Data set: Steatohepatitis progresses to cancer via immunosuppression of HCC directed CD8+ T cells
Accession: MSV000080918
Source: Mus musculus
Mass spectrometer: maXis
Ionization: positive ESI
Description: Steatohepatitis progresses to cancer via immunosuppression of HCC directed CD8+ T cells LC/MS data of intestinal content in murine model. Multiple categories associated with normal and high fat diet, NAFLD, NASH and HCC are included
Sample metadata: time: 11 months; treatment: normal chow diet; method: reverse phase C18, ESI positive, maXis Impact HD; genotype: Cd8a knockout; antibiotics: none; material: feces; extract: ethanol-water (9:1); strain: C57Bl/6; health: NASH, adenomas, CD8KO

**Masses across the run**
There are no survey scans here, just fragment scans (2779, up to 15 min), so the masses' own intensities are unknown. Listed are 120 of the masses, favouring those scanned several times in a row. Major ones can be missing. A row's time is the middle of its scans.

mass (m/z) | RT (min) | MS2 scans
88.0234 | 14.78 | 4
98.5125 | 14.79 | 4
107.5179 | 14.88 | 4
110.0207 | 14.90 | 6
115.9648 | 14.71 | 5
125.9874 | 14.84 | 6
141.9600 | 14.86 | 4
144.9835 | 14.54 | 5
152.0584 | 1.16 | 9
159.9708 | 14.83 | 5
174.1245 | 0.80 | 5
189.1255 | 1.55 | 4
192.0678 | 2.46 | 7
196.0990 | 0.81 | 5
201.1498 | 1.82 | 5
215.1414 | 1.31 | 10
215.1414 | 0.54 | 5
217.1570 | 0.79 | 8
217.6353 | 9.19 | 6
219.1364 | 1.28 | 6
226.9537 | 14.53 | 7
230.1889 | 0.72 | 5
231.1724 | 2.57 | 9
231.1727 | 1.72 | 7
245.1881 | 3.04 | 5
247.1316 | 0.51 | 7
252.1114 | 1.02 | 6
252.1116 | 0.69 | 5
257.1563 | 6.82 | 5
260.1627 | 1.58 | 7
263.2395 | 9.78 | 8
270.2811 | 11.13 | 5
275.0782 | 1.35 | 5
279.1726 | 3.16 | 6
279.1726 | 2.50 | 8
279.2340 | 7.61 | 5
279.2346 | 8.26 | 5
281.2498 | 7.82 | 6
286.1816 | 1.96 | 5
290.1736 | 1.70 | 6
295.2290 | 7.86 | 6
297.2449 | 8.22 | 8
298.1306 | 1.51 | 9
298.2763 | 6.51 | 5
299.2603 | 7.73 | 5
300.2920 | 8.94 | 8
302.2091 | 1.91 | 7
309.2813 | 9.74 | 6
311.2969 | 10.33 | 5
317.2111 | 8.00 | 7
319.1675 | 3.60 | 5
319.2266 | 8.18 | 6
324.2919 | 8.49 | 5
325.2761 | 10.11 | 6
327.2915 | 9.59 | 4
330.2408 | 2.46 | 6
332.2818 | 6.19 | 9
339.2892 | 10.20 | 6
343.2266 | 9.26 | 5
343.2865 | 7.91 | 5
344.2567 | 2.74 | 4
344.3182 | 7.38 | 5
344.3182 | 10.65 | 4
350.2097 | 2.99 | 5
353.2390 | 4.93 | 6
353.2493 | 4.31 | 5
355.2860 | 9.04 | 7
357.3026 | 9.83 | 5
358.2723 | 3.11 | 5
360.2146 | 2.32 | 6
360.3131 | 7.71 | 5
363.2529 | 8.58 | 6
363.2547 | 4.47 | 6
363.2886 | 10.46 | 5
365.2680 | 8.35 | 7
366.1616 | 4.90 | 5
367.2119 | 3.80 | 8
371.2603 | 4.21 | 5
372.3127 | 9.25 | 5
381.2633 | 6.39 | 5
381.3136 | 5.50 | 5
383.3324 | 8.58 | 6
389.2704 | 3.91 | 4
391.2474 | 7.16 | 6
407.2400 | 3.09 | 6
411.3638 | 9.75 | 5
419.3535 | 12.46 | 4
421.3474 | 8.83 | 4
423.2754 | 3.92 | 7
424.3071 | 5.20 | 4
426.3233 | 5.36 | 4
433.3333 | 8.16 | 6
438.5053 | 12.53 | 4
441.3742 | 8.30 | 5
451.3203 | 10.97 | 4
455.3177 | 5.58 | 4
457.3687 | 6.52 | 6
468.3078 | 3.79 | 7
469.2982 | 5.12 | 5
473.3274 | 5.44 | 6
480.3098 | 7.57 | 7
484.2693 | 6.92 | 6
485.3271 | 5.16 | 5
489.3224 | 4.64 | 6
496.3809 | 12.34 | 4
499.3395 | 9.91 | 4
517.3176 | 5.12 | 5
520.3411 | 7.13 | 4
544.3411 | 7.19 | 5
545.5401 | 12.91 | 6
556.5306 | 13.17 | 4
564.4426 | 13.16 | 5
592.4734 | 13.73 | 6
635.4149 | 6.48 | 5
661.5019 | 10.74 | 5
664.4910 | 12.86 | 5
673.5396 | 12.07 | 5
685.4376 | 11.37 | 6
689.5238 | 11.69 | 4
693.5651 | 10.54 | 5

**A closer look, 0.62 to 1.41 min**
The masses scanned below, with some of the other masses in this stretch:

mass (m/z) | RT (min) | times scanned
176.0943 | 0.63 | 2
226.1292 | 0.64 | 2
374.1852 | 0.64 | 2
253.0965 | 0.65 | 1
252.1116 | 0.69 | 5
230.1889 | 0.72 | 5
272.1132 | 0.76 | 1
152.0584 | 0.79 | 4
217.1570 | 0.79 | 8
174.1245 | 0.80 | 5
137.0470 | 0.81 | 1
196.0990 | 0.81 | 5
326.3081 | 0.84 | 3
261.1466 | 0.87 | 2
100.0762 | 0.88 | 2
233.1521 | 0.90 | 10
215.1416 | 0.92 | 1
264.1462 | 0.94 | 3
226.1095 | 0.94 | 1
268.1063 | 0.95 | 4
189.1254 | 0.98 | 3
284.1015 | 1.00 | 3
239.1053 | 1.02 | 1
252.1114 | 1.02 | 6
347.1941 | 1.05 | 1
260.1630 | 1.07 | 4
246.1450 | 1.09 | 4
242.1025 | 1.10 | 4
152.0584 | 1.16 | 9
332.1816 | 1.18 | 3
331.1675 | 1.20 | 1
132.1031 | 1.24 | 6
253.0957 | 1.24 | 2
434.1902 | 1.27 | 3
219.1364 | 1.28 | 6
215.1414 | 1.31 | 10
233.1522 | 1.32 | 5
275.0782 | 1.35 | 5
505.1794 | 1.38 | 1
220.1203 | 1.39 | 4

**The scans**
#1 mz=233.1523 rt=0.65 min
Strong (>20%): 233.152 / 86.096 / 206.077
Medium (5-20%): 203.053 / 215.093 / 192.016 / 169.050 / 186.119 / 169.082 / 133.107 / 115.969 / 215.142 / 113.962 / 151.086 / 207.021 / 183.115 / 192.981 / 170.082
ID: Ion formula probably C10H21N2O4+. A better scan would help confirm this.

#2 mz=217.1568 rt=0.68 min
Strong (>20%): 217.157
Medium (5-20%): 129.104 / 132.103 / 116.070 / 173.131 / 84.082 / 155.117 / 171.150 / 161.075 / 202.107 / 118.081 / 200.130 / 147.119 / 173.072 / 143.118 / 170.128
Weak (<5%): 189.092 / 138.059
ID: Ion formula probably C10H21N2O3+. A better scan would help confirm this.

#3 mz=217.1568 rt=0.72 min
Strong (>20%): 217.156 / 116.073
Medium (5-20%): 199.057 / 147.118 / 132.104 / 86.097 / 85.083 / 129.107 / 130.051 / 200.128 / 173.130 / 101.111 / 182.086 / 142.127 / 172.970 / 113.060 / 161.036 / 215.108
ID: Ion formula probably C10H21N2O3+. A better scan would help confirm this.

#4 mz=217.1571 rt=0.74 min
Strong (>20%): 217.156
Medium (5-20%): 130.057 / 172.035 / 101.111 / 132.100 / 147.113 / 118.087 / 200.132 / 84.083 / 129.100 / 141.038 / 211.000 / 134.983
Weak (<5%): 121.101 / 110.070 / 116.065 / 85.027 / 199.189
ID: Ion formula probably C10H21N2O3+. A better scan would help confirm this.

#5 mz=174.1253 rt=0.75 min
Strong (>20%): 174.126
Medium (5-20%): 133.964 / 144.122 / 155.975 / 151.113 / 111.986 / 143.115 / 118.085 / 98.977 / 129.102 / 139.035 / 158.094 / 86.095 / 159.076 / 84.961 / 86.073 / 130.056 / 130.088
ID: Ion formula probably C7H16N3O2+. A better scan would help confirm this.

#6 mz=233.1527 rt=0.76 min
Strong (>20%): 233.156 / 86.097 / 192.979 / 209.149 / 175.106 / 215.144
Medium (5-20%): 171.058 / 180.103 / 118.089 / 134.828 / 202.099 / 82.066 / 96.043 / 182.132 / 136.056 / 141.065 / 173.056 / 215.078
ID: By mass alone: 86.097 C5H12N+, 82.066 C5H8N+.

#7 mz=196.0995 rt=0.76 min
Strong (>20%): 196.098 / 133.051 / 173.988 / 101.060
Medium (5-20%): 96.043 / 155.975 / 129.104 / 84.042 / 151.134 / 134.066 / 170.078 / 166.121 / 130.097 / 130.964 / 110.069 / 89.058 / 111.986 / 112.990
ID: Not annotated.

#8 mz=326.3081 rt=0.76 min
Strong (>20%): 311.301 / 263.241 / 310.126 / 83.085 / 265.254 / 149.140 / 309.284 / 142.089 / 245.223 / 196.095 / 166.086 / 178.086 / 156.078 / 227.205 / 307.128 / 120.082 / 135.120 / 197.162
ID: Ion formula probably C20H40NO2+. Some main peaks are unassigned, so the spectrum may be mixed.

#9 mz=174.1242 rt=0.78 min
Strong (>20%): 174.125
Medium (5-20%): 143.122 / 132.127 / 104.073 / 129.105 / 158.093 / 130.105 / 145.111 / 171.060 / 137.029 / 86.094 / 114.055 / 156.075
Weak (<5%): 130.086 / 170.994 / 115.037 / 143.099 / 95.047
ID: Ion formula probably C7H16N3O2+. A better scan would help confirm this.

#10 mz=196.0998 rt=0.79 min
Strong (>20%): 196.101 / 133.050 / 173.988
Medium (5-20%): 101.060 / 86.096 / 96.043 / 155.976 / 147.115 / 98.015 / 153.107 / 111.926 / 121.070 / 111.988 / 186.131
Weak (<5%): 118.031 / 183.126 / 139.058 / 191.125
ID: By mass alone: 86.096 C5H12N+.

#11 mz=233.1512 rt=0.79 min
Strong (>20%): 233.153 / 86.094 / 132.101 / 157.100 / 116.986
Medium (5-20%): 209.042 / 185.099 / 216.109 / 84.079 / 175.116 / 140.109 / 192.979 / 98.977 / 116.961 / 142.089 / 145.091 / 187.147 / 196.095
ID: Mass differences fit CH2O2 to 187.147.

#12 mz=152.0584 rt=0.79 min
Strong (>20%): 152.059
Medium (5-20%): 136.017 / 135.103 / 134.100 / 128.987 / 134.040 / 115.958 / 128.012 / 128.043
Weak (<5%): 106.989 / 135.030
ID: The ion is C5H6N5O+. A better scan would help confirm this.

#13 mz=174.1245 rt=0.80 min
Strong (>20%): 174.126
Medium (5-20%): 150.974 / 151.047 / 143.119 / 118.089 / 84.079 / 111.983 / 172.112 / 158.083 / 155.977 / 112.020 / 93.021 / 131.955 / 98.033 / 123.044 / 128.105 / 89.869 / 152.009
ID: Ion formula probably C7H16N3O2+. A better scan would help confirm this.

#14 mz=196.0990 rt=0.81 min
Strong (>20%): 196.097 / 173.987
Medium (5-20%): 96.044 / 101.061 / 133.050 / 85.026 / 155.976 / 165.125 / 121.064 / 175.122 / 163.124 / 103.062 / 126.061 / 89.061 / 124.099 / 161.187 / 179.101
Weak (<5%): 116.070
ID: Ion formula probably C10H14NO3+. A better scan would help confirm this.

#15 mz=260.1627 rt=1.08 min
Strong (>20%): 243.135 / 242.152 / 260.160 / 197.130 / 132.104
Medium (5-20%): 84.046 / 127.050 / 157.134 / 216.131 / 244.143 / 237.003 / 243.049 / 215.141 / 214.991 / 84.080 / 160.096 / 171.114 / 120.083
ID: Ion C11H22N3O4+, likely [M+H]+ of C11H21N3O4; structure open. (p = 0.94).
Assigned peaks:
260.160 C11H22N3O4+ (precursor)
243.135 C11H19N2O4+
242.152 C11H20N3O3+
215.141 C10H19N2O3+
197.130 C10H17N2O2+
171.114 C8H15N2O2+
157.134 C8H17N2O+
127.050 C5H7N2O2+
84.080 C5H10N+
84.046 C4H6NO+

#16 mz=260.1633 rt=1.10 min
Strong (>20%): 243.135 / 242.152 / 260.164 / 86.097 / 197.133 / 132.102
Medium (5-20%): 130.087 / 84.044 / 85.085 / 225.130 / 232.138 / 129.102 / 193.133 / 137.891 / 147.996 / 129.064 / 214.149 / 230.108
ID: Ion C11H22N3O4+, likely [M+H]+ of C11H21N3O4; structure open. (p = 0.93).
Assigned peaks:
260.164 C11H22N3O4+ (precursor)
243.135 C11H19N2O4+
242.152 C11H20N3O3+
132.102 C6H14NO2+
130.087 C6H12NO2+
129.102 C6H13N2O+
86.097 C5H12N+
84.044 C4H6NO+

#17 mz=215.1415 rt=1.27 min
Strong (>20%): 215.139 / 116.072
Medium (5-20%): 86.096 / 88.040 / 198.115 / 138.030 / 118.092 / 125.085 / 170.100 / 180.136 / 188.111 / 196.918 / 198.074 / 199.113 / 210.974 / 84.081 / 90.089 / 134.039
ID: Ion C10H19N2O3+, likely [M+H]+ of C10H18N2O3; structure open. A better scan would help confirm this. (p = 0.89).
Assigned peaks:
215.139 C10H19N2O3+ (precursor)
116.072 C5H10NO2+
88.040 C3H6NO2+
86.096 C5H12N+
84.081 C5H10N+

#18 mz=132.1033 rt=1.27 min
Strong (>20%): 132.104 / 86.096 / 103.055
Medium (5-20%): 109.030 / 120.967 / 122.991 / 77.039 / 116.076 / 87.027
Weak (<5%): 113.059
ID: Ion formula probably C6H14NO2+.

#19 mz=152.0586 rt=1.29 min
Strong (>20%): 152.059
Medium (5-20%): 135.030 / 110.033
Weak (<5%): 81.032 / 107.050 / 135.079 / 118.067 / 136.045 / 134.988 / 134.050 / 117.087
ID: Ion formula probably C5H6N5O+. A better scan would help confirm this.

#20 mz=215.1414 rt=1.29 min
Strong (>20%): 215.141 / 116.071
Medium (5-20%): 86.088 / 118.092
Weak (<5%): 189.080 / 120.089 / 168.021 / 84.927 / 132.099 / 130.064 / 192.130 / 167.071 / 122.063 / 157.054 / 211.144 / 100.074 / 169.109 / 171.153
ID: Ion C10H19N2O3+, likely [M+H]+ of C10H18N2O3; structure open. A better scan would help confirm this. (p = 0.85).
Assigned peaks:
215.141 C10H19N2O3+ (precursor)
116.071 C5H10NO2+

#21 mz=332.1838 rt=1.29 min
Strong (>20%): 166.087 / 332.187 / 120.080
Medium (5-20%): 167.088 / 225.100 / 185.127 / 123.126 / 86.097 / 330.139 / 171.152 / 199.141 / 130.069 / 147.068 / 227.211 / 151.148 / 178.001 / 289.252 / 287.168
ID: Ion formula probably C14H26N3O6+. This spectrum alone may not be enough to confirm it. (p = 0.55).
Assigned peaks:
166.087 C9H12NO2+
151.148 C11H19+
86.097 C5H12N+

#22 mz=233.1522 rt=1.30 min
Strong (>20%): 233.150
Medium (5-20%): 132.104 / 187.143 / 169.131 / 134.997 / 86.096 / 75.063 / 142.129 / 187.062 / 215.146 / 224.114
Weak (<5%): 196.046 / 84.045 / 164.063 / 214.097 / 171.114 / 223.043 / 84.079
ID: Ion formula probably C10H21N2O4+.

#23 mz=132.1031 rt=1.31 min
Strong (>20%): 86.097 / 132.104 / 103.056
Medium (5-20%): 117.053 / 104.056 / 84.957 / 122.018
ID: [M+H]+ of C6H13NO2; a weak lead is Leucine, CC(C)CC(N)C(=O)O or something close to it. (p = 0.60). Likely class: Carboxylic acids and derivatives.
Assigned peaks:
132.104 C6H14NO2+ (precursor)
86.097 C5H12N+
Candidates for C6H13NO2 [M+H]+, with the chance of each:
Leucine, CC(C)CC(N)C(=O)O 30%
Isoleucine, CCC(C)C(N)C(=O)O 5%
not listed 65%

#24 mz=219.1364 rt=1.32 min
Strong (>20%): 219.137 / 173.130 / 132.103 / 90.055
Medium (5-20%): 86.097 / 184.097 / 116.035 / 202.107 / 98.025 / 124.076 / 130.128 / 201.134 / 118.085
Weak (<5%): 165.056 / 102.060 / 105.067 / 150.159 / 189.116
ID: Mass differences fit CH2O2 to 173.130. Tentative formulas, best first: C9H19N2O4+, score 0.75. If right, neutral C9H18N2O4, [M+H]+. If C9H19N2O4+: fragments: 202.107 C9H16NO4+, 184.097 C9H14NO3+, 173.130 C8H17N2O2+, 132.103 C6H14NO2+, 124.076 C7H10NO+, 116.035 C4H6NO3+, 105.067 C3H9N2O2+, 98.025 C4H4NO2+, 90.055 C3H8NO2+, 86.097 C5H12N+.

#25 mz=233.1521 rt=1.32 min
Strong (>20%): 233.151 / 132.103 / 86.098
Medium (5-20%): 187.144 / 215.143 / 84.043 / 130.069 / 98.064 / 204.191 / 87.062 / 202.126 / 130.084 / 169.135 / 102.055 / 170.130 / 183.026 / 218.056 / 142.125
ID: The ion is C10H21N2O4+. A better scan would help confirm this.

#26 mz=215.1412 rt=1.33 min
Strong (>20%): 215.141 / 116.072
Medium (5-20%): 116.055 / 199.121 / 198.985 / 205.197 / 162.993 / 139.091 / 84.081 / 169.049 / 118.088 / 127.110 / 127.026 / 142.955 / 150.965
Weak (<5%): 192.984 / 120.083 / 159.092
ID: Ion C10H19N2O3+, likely [M+H]+ of C10H18N2O3; structure open. A better scan would help confirm this. (p = 0.71).
Assigned peaks:
215.141 C10H19N2O3+ (precursor)
120.083 C8H10N+
116.072 C5H10NO2+
84.081 C5H10N+

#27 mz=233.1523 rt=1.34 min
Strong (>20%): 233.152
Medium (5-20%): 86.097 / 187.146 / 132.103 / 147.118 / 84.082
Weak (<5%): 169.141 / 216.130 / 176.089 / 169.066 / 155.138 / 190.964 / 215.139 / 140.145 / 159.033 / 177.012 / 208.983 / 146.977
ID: The ion is C10H21N2O4+. A better scan would help confirm this.

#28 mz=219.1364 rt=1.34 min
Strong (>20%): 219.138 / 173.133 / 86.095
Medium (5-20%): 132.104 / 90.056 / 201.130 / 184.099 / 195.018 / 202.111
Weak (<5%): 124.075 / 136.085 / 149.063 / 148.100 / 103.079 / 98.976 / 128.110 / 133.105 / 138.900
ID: Mass differences fit NH3 to 202.111, H2O + NH3 to 184.099. By mass alone: 132.104 C6H14NO2+, 90.056 C3H8NO2+.

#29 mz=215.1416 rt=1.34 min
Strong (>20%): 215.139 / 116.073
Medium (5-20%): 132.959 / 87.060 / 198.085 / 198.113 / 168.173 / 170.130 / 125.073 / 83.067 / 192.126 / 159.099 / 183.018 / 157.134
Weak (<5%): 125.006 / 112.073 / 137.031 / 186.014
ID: The ion is C10H19N2O3+. A better scan would help confirm this.

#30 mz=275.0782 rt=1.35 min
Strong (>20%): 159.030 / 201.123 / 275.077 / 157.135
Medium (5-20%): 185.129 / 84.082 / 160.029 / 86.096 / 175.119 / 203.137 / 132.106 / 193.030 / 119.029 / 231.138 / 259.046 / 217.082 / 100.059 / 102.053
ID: Ion C10H12N4NaO4+, likely [M+Na]+ of C10H12N4O4; structure open. Another ion of the same compound would help confirm this. (p = 0.76).
Assigned peaks:
275.077 C10H12N4NaO4+ (precursor)
259.046 C9H8N4NaO4+
84.082 C5H10N+

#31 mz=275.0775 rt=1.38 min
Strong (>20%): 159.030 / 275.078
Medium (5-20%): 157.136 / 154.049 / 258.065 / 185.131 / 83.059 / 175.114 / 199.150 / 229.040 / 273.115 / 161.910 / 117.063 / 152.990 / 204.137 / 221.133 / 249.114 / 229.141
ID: Ion C10H12N4NaO4+, likely [M+Na]+ of C10H12N4O4; structure open. Another ion of the same compound would help confirm this. (p = 0.90).
Assigned peaks:
275.078 C10H12N4NaO4+ (precursor)
154.049 C5H9NNaO3+
152.990 C3H2N2NaO4+
83.059 C2H8N2Na+

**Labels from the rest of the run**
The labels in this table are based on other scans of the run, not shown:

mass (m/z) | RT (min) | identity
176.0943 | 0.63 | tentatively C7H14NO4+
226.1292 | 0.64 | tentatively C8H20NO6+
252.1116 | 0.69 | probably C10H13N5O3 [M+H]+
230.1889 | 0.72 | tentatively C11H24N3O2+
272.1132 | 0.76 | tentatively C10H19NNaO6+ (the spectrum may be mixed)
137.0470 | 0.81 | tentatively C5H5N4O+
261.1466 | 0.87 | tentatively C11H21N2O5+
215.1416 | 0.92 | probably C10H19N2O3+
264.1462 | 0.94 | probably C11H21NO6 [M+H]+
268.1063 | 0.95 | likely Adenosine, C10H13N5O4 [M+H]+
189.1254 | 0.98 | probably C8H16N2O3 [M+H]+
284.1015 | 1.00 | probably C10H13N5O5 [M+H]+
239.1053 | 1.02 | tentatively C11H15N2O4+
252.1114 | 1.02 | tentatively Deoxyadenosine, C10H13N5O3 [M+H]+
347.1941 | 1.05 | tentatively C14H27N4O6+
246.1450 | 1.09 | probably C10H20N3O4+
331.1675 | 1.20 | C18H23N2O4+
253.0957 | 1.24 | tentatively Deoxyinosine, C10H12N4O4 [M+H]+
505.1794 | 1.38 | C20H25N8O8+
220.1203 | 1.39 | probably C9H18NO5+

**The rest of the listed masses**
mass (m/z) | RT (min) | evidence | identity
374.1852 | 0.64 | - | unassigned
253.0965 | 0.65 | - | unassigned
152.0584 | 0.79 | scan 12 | probably C5H6N5O+
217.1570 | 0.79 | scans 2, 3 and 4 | tentatively C10H21N2O3+
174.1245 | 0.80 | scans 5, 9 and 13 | tentatively C7H16N3O2+
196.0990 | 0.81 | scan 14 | tentatively C10H14NO3+
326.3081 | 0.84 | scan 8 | tentatively C20H40NO2+ (the spectrum may be mixed)
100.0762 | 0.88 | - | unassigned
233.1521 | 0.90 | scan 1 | tentatively C10H21N2O4+
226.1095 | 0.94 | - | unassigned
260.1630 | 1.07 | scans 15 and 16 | probably C11H21N3O4 [M+H]+
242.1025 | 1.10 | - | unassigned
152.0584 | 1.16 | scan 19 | tentatively C5H6N5O+
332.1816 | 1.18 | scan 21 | tentatively C14H26N3O6+
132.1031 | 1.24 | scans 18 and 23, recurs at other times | tentatively Leucine or an isomer, C6H13NO2 [M+H]+ (perhaps background, or a peak's tail)
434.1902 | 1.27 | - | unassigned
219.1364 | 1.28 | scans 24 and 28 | unassigned
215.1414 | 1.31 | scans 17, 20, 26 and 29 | probably C10H18N2O3 [M+H]+
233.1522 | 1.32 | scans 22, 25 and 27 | tentatively C10H21N2O4+
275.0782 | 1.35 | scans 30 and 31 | probably C10H12N4O4 [M+Na]+